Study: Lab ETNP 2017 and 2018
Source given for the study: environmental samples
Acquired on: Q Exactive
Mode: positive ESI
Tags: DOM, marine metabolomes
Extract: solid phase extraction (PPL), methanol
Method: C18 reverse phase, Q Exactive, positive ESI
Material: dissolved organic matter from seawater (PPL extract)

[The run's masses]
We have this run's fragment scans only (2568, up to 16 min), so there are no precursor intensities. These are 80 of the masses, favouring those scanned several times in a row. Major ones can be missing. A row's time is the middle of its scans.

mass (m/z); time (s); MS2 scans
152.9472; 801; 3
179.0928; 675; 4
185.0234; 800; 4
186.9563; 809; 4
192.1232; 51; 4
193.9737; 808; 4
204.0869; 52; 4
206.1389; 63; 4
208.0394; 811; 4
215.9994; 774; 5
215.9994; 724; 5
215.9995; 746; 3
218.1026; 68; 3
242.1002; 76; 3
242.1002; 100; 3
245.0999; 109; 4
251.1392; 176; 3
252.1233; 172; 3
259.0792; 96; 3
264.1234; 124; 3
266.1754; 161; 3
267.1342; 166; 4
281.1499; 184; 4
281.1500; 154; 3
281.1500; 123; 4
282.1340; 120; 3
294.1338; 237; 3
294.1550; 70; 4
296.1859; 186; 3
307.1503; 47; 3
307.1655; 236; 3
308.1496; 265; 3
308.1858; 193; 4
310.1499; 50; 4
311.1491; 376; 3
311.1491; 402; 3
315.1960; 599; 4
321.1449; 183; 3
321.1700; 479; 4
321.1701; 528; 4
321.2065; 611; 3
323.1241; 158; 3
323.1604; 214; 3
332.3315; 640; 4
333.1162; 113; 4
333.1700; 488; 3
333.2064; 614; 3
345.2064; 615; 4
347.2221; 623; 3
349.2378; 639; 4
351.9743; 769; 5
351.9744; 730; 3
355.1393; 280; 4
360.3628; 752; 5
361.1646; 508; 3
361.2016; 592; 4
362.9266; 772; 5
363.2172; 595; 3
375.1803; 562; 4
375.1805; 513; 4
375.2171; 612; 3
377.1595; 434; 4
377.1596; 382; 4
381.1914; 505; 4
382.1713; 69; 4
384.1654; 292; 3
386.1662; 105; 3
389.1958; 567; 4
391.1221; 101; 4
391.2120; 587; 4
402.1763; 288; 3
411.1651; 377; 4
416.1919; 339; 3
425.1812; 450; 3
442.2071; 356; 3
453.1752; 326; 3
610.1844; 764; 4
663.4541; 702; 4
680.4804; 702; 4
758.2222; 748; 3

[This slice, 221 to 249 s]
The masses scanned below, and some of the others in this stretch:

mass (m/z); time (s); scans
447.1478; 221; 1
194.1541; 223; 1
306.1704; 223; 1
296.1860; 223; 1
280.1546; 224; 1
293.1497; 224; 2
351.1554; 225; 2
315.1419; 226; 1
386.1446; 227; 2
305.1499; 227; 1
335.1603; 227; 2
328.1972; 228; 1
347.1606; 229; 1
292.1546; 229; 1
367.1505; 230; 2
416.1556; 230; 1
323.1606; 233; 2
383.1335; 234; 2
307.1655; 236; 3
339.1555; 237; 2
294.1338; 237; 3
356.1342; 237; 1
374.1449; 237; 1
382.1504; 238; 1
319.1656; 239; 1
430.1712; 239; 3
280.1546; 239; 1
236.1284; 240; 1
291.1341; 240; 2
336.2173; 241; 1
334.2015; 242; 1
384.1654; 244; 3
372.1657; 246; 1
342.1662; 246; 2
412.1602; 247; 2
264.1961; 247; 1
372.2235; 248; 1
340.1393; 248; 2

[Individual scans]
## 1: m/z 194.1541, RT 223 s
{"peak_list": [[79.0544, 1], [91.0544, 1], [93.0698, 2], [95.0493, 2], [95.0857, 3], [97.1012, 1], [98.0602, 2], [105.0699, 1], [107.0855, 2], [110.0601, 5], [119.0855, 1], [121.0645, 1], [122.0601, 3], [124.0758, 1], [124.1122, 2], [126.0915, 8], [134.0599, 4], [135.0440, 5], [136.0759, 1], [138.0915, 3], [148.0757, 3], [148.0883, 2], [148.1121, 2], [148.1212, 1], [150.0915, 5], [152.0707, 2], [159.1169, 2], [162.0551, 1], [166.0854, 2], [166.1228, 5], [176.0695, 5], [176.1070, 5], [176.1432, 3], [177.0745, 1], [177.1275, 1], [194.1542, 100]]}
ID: Composition C12H20NO+; not identified further. (p = 0.95).
Peak assignments:
- 194.1542: C12H20NO+ (precursor)
- 177.1275: C12H17O+ loss of NH3
- 176.1432: C12H18N+ loss of H2O
- 166.1228: C10H16NO+ loss of C2H4
- 159.1169: C12H15+ loss of H2O + NH3
- 150.0915: C9H12NO+ loss of C3H8
- 148.1121: C10H14N+ loss of C2H6O
- 148.0883: C10H12O+•
- 138.0915: C8H12NO+ loss of C4H8
- 136.0759: C8H10NO+ loss of C4H10
- 126.0915: C7H12NO+ loss of C5H8
- 124.1122: C8H14N+ loss of C4H6O
- 124.0758: C7H10NO+ loss of C5H10
- 122.0601: C7H8NO+ loss of C5H12
- 121.0645: C8H9O+ loss of C4H11N
- 119.0855: C9H11+ loss of C3H9NO
- 110.0601: C6H8NO+ loss of C6H12
- 107.0855: C8H11+ loss of C4H9NO
- 105.0699: C8H9+ loss of C4H11NO
- 98.0602: C5H8NO+ loss of C7H12
- 97.1012: C7H13+ loss of C5H7NO
- 95.0857: C7H11+ loss of C5H9NO
- 95.0493: C6H7O+ loss of C6H13N
- 93.0698: C7H9+
- 91.0544: C7H7+
- 79.0544: C6H7+

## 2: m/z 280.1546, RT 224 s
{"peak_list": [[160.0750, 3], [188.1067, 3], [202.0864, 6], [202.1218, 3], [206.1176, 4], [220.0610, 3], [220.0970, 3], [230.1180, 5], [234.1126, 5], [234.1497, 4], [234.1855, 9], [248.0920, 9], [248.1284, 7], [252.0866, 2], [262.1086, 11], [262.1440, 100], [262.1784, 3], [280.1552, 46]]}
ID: Composition C15H22NO4+; not identified further. (p = 1.00).
Peak assignments:
- 280.1552: C15H22NO4+ (precursor)
- 262.1440: C15H20NO3+ loss of H2O
- 248.1284: C14H18NO3+ loss of CH4O
- 234.1126: C13H16NO3+ loss of C2H6O
- 230.1180: C14H16NO2+
- 202.0864: C12H12NO2+

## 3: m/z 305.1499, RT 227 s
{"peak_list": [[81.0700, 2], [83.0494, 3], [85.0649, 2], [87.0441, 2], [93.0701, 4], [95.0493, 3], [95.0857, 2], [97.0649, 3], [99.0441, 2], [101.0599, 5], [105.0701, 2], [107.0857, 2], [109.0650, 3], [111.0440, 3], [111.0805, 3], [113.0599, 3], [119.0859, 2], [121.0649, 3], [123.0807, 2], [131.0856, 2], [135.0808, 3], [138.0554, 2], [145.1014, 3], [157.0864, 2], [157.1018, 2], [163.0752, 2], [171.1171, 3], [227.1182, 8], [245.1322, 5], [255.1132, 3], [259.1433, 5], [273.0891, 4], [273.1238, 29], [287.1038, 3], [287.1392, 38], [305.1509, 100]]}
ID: Composition C16H21N2O4+; not identified further. (p = 1.00).
Peak assignments:
- 305.1509: C16H21N2O4+ (precursor)
- 287.1392: C16H19N2O3+ loss of H2O
- 273.1238: C15H17N2O3+ loss of CH4O
- 255.1132: C15H15N2O2+
- 227.1182: C14H15N2O+ loss of C2H6O3
- 171.1171: C13H15+
- 163.0752: C10H11O2+
- 157.1018: C12H13+
- 157.0864: C8H13O3+
- 145.1014: C11H13+
- 138.0554: C7H8NO2+
- 135.0808: C9H11O+
- 131.0856: C10H11+
- 123.0807: C8H11O+
- 121.0649: C8H9O+
- 119.0859: C9H11+
- 113.0599: C6H9O2+
- 111.0805: C7H11O+
- 111.0440: C6H7O2+
- 109.0650: C7H9O+
- 107.0857: C8H11+
- 105.0701: C8H9+
- 101.0599: C5H9O2+
- 99.0441: C5H7O2+
- 97.0649: C6H9O+
- 95.0857: C7H11+
- 95.0493: C6H7O+
- 93.0701: C7H9+
- 87.0441: C4H7O2+
- 85.0649: C5H9O+
- 83.0494: C5H7O+
- 81.0700: C6H9+

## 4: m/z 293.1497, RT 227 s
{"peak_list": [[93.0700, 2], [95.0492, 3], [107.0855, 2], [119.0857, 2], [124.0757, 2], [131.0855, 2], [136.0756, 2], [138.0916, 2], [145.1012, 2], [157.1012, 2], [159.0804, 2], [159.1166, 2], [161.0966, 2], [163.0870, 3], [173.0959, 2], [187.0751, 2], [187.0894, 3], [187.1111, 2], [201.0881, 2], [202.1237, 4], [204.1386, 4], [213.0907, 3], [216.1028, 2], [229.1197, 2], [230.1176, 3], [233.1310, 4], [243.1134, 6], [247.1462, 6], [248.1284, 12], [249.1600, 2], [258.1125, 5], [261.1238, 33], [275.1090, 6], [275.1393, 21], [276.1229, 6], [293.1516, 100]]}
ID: Composition C15H21N2O4+; not identified further. (p = 0.99).
Peak assignments:
- 293.1516: C15H21N2O4+ (precursor)
- 276.1229: C15H18NO4+ loss of NH3
- 275.1393: C15H19N2O3+ loss of H2O
- 261.1238: C14H17N2O3+ loss of CH4O
- 258.1125: C15H16NO3+ loss of H2O + NH3
- 249.1600: C14H21N2O2+ loss of CO2
- 248.1284: C14H18NO3+ loss of CH3NO
- 243.1134: C14H15N2O2+
- 230.1176: C14H16NO2+ loss of CH5NO2
- 216.1028: C13H14NO2+ loss of C2H7NO2
- 213.0907: C14H13O2+
- 204.1386: C13H18NO+ loss of C2H3NO3
- 202.1237: C13H16NO+ loss of C2H5NO3
- 201.0881: C8H13N2O4+ loss of C7H8
- 187.0751: C12H11O2+
- 173.0959: C12H13O+
- 163.0870: C9H11N2O+
- 161.0966: C11H13O+
- 159.1166: C12H15+
- 159.0804: C11H11O+
- 157.1012: C12H13+
- 145.1012: C11H13+
- 138.0916: C8H12NO+
- 136.0756: C8H10NO+
- 131.0855: C10H11+
- 124.0757: C7H10NO+
- 119.0857: C9H11+
- 107.0855: C8H11+
- 95.0492: C6H7O+
- 93.0700: C7H9+

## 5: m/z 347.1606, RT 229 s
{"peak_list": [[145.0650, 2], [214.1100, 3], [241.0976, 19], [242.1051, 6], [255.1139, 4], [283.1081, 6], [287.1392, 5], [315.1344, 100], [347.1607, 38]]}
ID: Composition C18H23N2O5+; not identified further. (p = 1.00).
Peak assignments:
- 347.1607: C18H23N2O5+ (precursor)
- 315.1344: C17H19N2O4+ loss of CH4O
- 287.1392: C16H19N2O3+ loss of C2H4O2
- 283.1081: C16H15N2O3+
- 255.1139: C15H15N2O2+ loss of C3H8O3
- 241.0976: C14H13N2O2+

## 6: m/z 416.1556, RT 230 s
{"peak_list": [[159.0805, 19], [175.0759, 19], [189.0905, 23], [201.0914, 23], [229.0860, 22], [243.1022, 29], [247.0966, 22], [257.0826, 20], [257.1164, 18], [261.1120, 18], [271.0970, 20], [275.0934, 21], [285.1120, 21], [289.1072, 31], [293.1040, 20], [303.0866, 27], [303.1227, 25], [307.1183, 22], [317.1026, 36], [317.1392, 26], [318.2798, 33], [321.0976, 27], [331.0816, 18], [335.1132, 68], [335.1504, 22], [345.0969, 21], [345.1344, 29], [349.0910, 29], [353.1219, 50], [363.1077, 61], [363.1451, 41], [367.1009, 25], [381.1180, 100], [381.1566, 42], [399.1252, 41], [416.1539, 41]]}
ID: C18H26NO10+; most likely C18H22O10 as [M+NH4]+. No structure assigned. (p = 0.95).
Peak assignments:
- 416.1539: C18H26NO10+ (precursor)
- 381.1180: C18H21O9+ loss of H2O + NH3
- 363.1077: C18H19O8+ loss of 2 H2O + NH3
- 345.0969: C18H17O7+
- 335.1132: C17H19O7+
- 331.0816: C17H15O7+
- 321.0976: C16H17O7+
- 317.1026: C17H17O6+
- 307.1183: C16H19O6+
- 303.1227: C17H19O5+
- 303.0866: C16H15O6+
- 289.1072: C16H17O5+
- 285.1120: C17H17O4+
- 271.0970: C16H15O4+
- 261.1120: C15H17O4+
- 247.0966: C14H15O4+
- 243.1022: C15H15O3+
- 201.0914: C13H13O2+
- 189.0905: C12H13O2+
- 175.0759: C11H11O2+
- 159.0805: C11H11O+

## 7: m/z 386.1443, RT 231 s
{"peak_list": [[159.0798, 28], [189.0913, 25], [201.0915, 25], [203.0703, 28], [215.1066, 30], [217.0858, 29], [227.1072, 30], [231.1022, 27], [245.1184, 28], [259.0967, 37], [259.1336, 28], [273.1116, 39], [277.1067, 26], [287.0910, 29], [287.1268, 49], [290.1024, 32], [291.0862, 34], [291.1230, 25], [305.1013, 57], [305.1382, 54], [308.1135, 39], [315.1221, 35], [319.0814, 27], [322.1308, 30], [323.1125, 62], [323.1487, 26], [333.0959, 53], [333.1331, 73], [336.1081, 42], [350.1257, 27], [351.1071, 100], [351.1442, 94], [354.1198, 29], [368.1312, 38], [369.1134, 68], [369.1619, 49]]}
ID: Composition C17H24NO9+; not identified further. (p = 1.00).
Peak assignments:
- 354.1198: C16H20NO8+ loss of CH4O
- 351.1071: C17H19O8+ loss of H2O + NH3
- 336.1081: C16H18NO7+
- 323.1125: C16H19O7+ loss of CH5NO2
- 319.0814: C16H15O7+
- 308.1135: C15H18NO6+ loss of C2H6O3
- 291.1230: C16H19O5+ loss of CH5NO4
- 291.0862: C15H15O6+
- 290.1024: C15H16NO5+
- 287.0910: C16H15O5+
- 277.1067: C15H17O5+
- 273.1116: C16H17O4+
- 259.1336: C16H19O3+
- 259.0967: C15H15O4+
- 245.1184: C15H17O3+
- 231.1022: C14H15O3+
- 227.1072: C15H15O2+
- 217.0858: C13H13O3+
- 215.1066: C14H15O2+
- 203.0703: C12H11O3+
- 201.0915: C13H13O2+
- 189.0913: C12H13O2+
- 159.0798: C11H11O+

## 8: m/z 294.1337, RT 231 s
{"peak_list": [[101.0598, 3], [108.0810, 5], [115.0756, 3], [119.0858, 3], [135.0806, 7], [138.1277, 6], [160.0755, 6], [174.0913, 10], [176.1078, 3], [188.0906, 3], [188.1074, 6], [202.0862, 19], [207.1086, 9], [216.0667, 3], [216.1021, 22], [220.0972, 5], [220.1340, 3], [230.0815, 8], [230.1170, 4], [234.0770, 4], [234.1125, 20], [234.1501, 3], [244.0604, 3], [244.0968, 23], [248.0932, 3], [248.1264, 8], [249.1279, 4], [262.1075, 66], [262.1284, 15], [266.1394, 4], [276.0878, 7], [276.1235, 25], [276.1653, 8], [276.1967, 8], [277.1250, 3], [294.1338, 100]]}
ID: C15H20NO5+; most likely C15H19NO5 as [M+H]+. No structure assigned. (p = 0.84).
Peak assignments:
- 294.1338: C15H20NO5+ (precursor)
- 276.1235: C15H18NO4+ loss of H2O
- 266.1394: C14H20NO4+ loss of CO
- 262.1075: C14H16NO4+ loss of CH4O
- 244.0968: C14H14NO3+
- 234.1125: C13H16NO3+ loss of C2H4O2
- 234.0770: C12H12NO4+ loss of C3H8O
- 230.1170: C14H16NO2+ loss of CH2O2 + H2O
- 230.0815: C13H12NO3+
- 220.1340: C13H18NO2+ loss of C2H2O3
- 220.0972: C12H14NO3+ loss of C3H6O2
- 216.1021: C13H14NO2+ loss of C2H6O3
- 216.0667: C12H10NO3+
- 202.0862: C12H12NO2+ loss of C3H8O3
- 188.1074: C12H14NO+
- 176.1078: C11H14NO+
- 174.0913: C11H12NO+
- 160.0755: C10H10NO+
- 138.1277: C9H16N+
- 135.0806: C9H11O+
- 119.0858: C9H11+
- 115.0756: C6H11O2+
- 108.0810: C7H10N+
- 101.0598: C5H9O2+

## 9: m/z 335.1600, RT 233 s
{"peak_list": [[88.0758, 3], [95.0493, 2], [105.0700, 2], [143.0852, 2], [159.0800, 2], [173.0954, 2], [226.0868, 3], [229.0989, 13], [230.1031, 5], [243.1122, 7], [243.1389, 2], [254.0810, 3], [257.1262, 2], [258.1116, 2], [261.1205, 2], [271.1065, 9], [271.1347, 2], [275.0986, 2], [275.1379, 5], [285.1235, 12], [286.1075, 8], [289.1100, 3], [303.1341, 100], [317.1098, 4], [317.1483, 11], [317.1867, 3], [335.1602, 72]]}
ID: Composition C17H23N2O5+; not identified further. (p = 0.90).
Peak assignments:
- 335.1602: C17H23N2O5+ (precursor)
- 303.1341: C16H19N2O4+ loss of CH4O
- 286.1075: C16H16NO4+
- 285.1235: C16H17N2O3+
- 243.1122: C14H15N2O2+ loss of C3H8O3

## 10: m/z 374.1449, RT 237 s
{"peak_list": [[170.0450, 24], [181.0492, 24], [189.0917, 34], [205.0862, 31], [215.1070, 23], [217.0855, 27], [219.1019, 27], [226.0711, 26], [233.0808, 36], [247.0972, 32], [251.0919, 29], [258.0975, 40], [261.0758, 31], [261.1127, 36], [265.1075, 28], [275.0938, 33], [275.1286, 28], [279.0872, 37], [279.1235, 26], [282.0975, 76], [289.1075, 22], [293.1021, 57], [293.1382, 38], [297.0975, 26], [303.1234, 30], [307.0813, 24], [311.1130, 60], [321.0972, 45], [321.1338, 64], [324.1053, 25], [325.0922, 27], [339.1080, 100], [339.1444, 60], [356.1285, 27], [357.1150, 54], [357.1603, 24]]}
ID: Composition C16H24NO9+; not identified further. (p = 1.00).
Peak assignments:
- 339.1080: C16H19O8+ loss of H2O + NH3
- 325.0922: C15H17O8+
- 321.0972: C16H17O7+ loss of 2 H2O + NH3
- 311.1130: C15H19O7+ loss of CH5NO2
- 307.0813: C15H15O7+
- 297.0975: C14H17O7+ loss of C2H7NO2
- 293.1021: C15H17O6+
- 282.0975: C13H16NO6+ loss of C3H8O3
- 279.1235: C15H19O5+ loss of CH5NO4
- 279.0872: C14H15O6+
- 265.1075: C14H17O5+
- 261.1127: C15H17O4+
- 261.0758: C14H13O5+
- 258.0975: C11H16NO6+
- 251.0919: C13H15O5+
- 247.0972: C14H15O4+
- 233.0808: C13H13O4+
- 226.0711: C10H12NO5+
- 219.1019: C13H15O3+
- 217.0855: C13H13O3+
- 215.1070: C14H15O2+
- 205.0862: C12H13O3+
- 189.0917: C12H13O2+
- 181.0492: C9H9O4+
- 170.0450: C7H8NO4+

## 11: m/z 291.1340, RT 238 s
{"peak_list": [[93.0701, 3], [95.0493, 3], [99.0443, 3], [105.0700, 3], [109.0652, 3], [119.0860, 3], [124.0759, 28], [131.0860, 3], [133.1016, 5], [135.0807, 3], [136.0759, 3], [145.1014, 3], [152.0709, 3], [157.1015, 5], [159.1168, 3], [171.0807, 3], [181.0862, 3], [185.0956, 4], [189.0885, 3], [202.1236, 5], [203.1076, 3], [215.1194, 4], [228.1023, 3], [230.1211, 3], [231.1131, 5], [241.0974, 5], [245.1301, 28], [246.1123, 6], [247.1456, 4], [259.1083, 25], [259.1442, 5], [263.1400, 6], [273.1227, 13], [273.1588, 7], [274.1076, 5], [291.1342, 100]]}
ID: Composition C15H19N2O4+; not identified further. (p = 1.00).
Peak assignments:
- 291.1342: C15H19N2O4+ (precursor)
- 274.1076: C15H16NO4+ loss of NH3
- 263.1400: C14H19N2O3+ loss of CO
- 259.1083: C14H15N2O3+ loss of CH4O
- 246.1123: C14H16NO3+ loss of CH3NO
- 241.0974: C14H13N2O2+
- 231.1131: C13H15N2O2+ loss of C2H4O2
- 228.1023: C14H14NO2+ loss of CH5NO2
- 203.1076: C13H15O2+ loss of C2H4N2O2
- 202.1236: C13H16NO+ loss of C2H3NO3
- 185.0956: C13H13O+
- 181.0862: C10H13O3+
- 171.0807: C12H11O+
- 159.1168: C12H15+
- 157.1015: C12H13+
- 152.0709: C8H10NO2+
- 145.1014: C11H13+
- 136.0759: C8H10NO+
- 135.0807: C9H11O+
- 133.1016: C10H13+
- 131.0860: C10H11+
- 124.0759: C7H10NO+
- 119.0860: C9H11+
- 109.0652: C7H9O+
- 105.0700: C8H9+
- 99.0443: C5H7O2+
- 95.0493: C6H7O+
- 93.0701: C7H9+

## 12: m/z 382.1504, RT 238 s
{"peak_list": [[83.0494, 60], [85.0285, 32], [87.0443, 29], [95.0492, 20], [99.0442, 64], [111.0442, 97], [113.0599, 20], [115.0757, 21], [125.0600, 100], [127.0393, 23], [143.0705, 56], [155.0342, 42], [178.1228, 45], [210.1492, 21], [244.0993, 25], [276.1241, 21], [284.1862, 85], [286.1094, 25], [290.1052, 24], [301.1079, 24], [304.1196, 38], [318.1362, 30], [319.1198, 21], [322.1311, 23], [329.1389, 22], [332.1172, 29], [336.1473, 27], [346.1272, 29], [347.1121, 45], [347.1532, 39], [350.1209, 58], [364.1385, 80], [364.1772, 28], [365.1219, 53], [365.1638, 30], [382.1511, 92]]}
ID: Composition C18H24NO8+; not identified further. (p = 0.97).
Peak assignments:
- 382.1511: C18H24NO8+ (precursor)
- 364.1385: C18H22NO7+ loss of H2O
- 347.1121: C18H19O7+ loss of H2O + NH3
- 301.1079: C17H17O5+
- 276.1241: C15H18NO4+
- 210.1492: C12H20NO2+
- 178.1228: C11H16NO+
- 155.0342: C7H7O4+
- 143.0705: C7H11O3+
- 127.0393: C6H7O3+
- 125.0600: C7H9O2+
- 115.0757: C6H11O2+
- 113.0599: C6H9O2+
- 111.0442: C6H7O2+
- 99.0442: C5H7O2+
- 95.0492: C6H7O+
- 87.0443: C4H7O2+
- 85.0285: C4H5O2+
- 83.0494: C5H7O+

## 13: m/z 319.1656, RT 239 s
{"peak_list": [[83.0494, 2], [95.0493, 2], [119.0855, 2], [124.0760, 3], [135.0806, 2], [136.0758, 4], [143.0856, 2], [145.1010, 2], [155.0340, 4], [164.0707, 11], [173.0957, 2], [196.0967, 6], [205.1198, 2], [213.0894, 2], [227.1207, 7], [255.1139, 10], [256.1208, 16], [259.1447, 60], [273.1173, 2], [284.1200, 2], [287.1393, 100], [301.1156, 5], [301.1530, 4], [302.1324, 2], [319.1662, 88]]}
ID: C17H23N2O4+; most likely C17H22N2O4 as [M+H]+. No structure assigned. (p = 0.74).
Peak assignments:
- 319.1662: C17H23N2O4+ (precursor)
- 287.1393: C16H19N2O3+ loss of CH4O
- 259.1447: C15H19N2O2+ loss of C2H4O2
- 256.1208: C15H16N2O2+•
- 255.1139: C15H15N2O2+
- 196.0967: C10H14NO3+
- 164.0707: C9H10NO2+
- 136.0758: C8H10NO+

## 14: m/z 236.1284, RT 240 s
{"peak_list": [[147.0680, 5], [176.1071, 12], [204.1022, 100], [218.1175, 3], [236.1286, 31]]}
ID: C13H18NO3+; most likely C13H17NO3 as [M+H]+. No structure assigned. (p = 0.88).
Peak assignments:
- 236.1286: C13H18NO3+ (precursor)
- 204.1022: C12H14NO2+ loss of CH4O
- 176.1071: C11H14NO+ loss of C2H4O2

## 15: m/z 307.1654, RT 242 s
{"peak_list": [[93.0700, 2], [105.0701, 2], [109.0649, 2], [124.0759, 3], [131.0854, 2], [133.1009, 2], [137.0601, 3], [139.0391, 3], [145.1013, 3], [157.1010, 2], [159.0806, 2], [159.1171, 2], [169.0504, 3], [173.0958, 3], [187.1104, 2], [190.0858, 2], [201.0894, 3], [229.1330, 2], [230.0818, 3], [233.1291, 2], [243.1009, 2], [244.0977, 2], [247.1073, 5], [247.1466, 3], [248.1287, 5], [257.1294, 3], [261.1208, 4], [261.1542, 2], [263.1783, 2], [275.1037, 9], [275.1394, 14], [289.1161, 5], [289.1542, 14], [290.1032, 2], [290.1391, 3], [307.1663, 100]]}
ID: Composition C16H23N2O4+; not identified further. (p = 0.97).
Peak assignments:
- 307.1663: C16H23N2O4+ (precursor)
- 290.1391: C16H20NO4+ loss of NH3
- 289.1542: C16H21N2O3+ loss of H2O
- 275.1394: C15H19N2O3+ loss of CH4O
- 257.1294: C15H17N2O2+
- 248.1287: C14H18NO3+ loss of C2H5NO
- 247.1073: C13H15N2O3+ loss of C3H8O
- 244.0977: C14H14NO3+
- 233.1291: C13H17N2O2+ loss of C3H6O2
- 230.0818: C13H12NO3+
- 229.1330: C14H17N2O+ loss of C2H6O3
- 190.0858: C11H12NO2+
- 173.0958: C12H13O+
- 169.0504: C8H9O4+
- 159.1171: C12H15+
- 159.0806: C11H11O+
- 157.1010: C12H13+
- 145.1013: C11H13+
- 139.0391: C7H7O3+
- 137.0601: C8H9O2+
- 133.1009: C10H13+
- 131.0854: C10H11+
- 124.0759: C7H10NO+
- 109.0649: C7H9O+
- 105.0701: C8H9+
- 93.0700: C7H9+

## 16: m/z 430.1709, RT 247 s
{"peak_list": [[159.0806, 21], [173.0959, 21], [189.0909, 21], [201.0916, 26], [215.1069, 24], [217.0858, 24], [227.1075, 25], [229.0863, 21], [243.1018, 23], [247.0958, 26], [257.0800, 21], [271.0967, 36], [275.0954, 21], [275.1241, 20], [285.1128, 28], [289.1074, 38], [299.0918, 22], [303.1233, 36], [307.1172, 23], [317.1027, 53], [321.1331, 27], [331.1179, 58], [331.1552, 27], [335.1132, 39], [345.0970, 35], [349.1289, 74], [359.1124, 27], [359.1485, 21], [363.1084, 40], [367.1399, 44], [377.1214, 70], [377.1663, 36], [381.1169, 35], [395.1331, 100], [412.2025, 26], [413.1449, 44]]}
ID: C19H28NO10+; most likely C19H24O10 as [M+NH4]+. No structure assigned. (p = 0.93).
Peak assignments:
- 413.1449: C19H25O10+ loss of NH3
- 395.1331: C19H23O9+ loss of H2O + NH3
- 367.1399: C18H23O8+ loss of CH5NO2
- 363.1084: C18H19O8+
- 359.1124: C19H19O7+
- 349.1289: C18H21O7+
- 345.0970: C18H17O7+
- 335.1132: C17H19O7+
- 331.1179: C18H19O6+
- 321.1331: C17H21O6+
- 317.1027: C17H17O6+
- 307.1172: C16H19O6+
- 303.1233: C17H19O5+
- 299.0918: C17H15O5+
- 289.1074: C16H17O5+
- 285.1128: C17H17O4+
- 271.0967: C16H15O4+
- 229.0863: C14H13O3+
- 227.1075: C15H15O2+
- 217.0858: C13H13O3+
- 215.1069: C14H15O2+
- 201.0916: C13H13O2+
- 189.0909: C12H13O2+
- 173.0959: C12H13O+
- 159.0806: C11H11O+

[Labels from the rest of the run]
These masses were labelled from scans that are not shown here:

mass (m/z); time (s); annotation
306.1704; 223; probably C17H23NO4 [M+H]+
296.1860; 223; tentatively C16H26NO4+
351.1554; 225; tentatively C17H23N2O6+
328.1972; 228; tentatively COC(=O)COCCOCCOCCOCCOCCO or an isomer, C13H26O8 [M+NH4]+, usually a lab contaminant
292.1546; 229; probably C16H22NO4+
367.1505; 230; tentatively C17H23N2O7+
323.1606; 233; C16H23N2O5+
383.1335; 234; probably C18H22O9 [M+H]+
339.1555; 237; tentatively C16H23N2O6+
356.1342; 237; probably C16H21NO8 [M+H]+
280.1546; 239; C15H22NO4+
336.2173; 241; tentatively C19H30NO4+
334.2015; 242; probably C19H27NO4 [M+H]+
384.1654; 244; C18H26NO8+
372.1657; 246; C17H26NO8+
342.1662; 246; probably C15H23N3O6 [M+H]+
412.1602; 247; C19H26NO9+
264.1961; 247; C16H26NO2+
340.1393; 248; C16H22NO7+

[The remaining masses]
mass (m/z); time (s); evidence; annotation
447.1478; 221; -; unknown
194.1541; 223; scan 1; C12H20NO+
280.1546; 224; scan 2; C15H22NO4+
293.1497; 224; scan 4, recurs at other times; C15H21N2O4+ (perhaps background, or a peak's tail)
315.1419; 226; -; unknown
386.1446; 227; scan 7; C17H24NO9+
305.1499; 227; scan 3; C16H21N2O4+
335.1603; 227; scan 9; C17H23N2O5+
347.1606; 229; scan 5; C18H23N2O5+
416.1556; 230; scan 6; probably C18H22O10 [M+NH4]+
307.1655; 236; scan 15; C16H23N2O4+
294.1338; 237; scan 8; probably C15H19NO5 [M+H]+
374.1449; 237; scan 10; C16H24NO9+
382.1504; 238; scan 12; C18H24NO8+
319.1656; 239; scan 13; probably C17H22N2O4 [M+H]+
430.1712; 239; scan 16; probably C19H24O10 [M+NH4]+
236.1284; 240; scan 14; probably C13H17NO3 [M+H]+
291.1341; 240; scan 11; C15H19N2O4+
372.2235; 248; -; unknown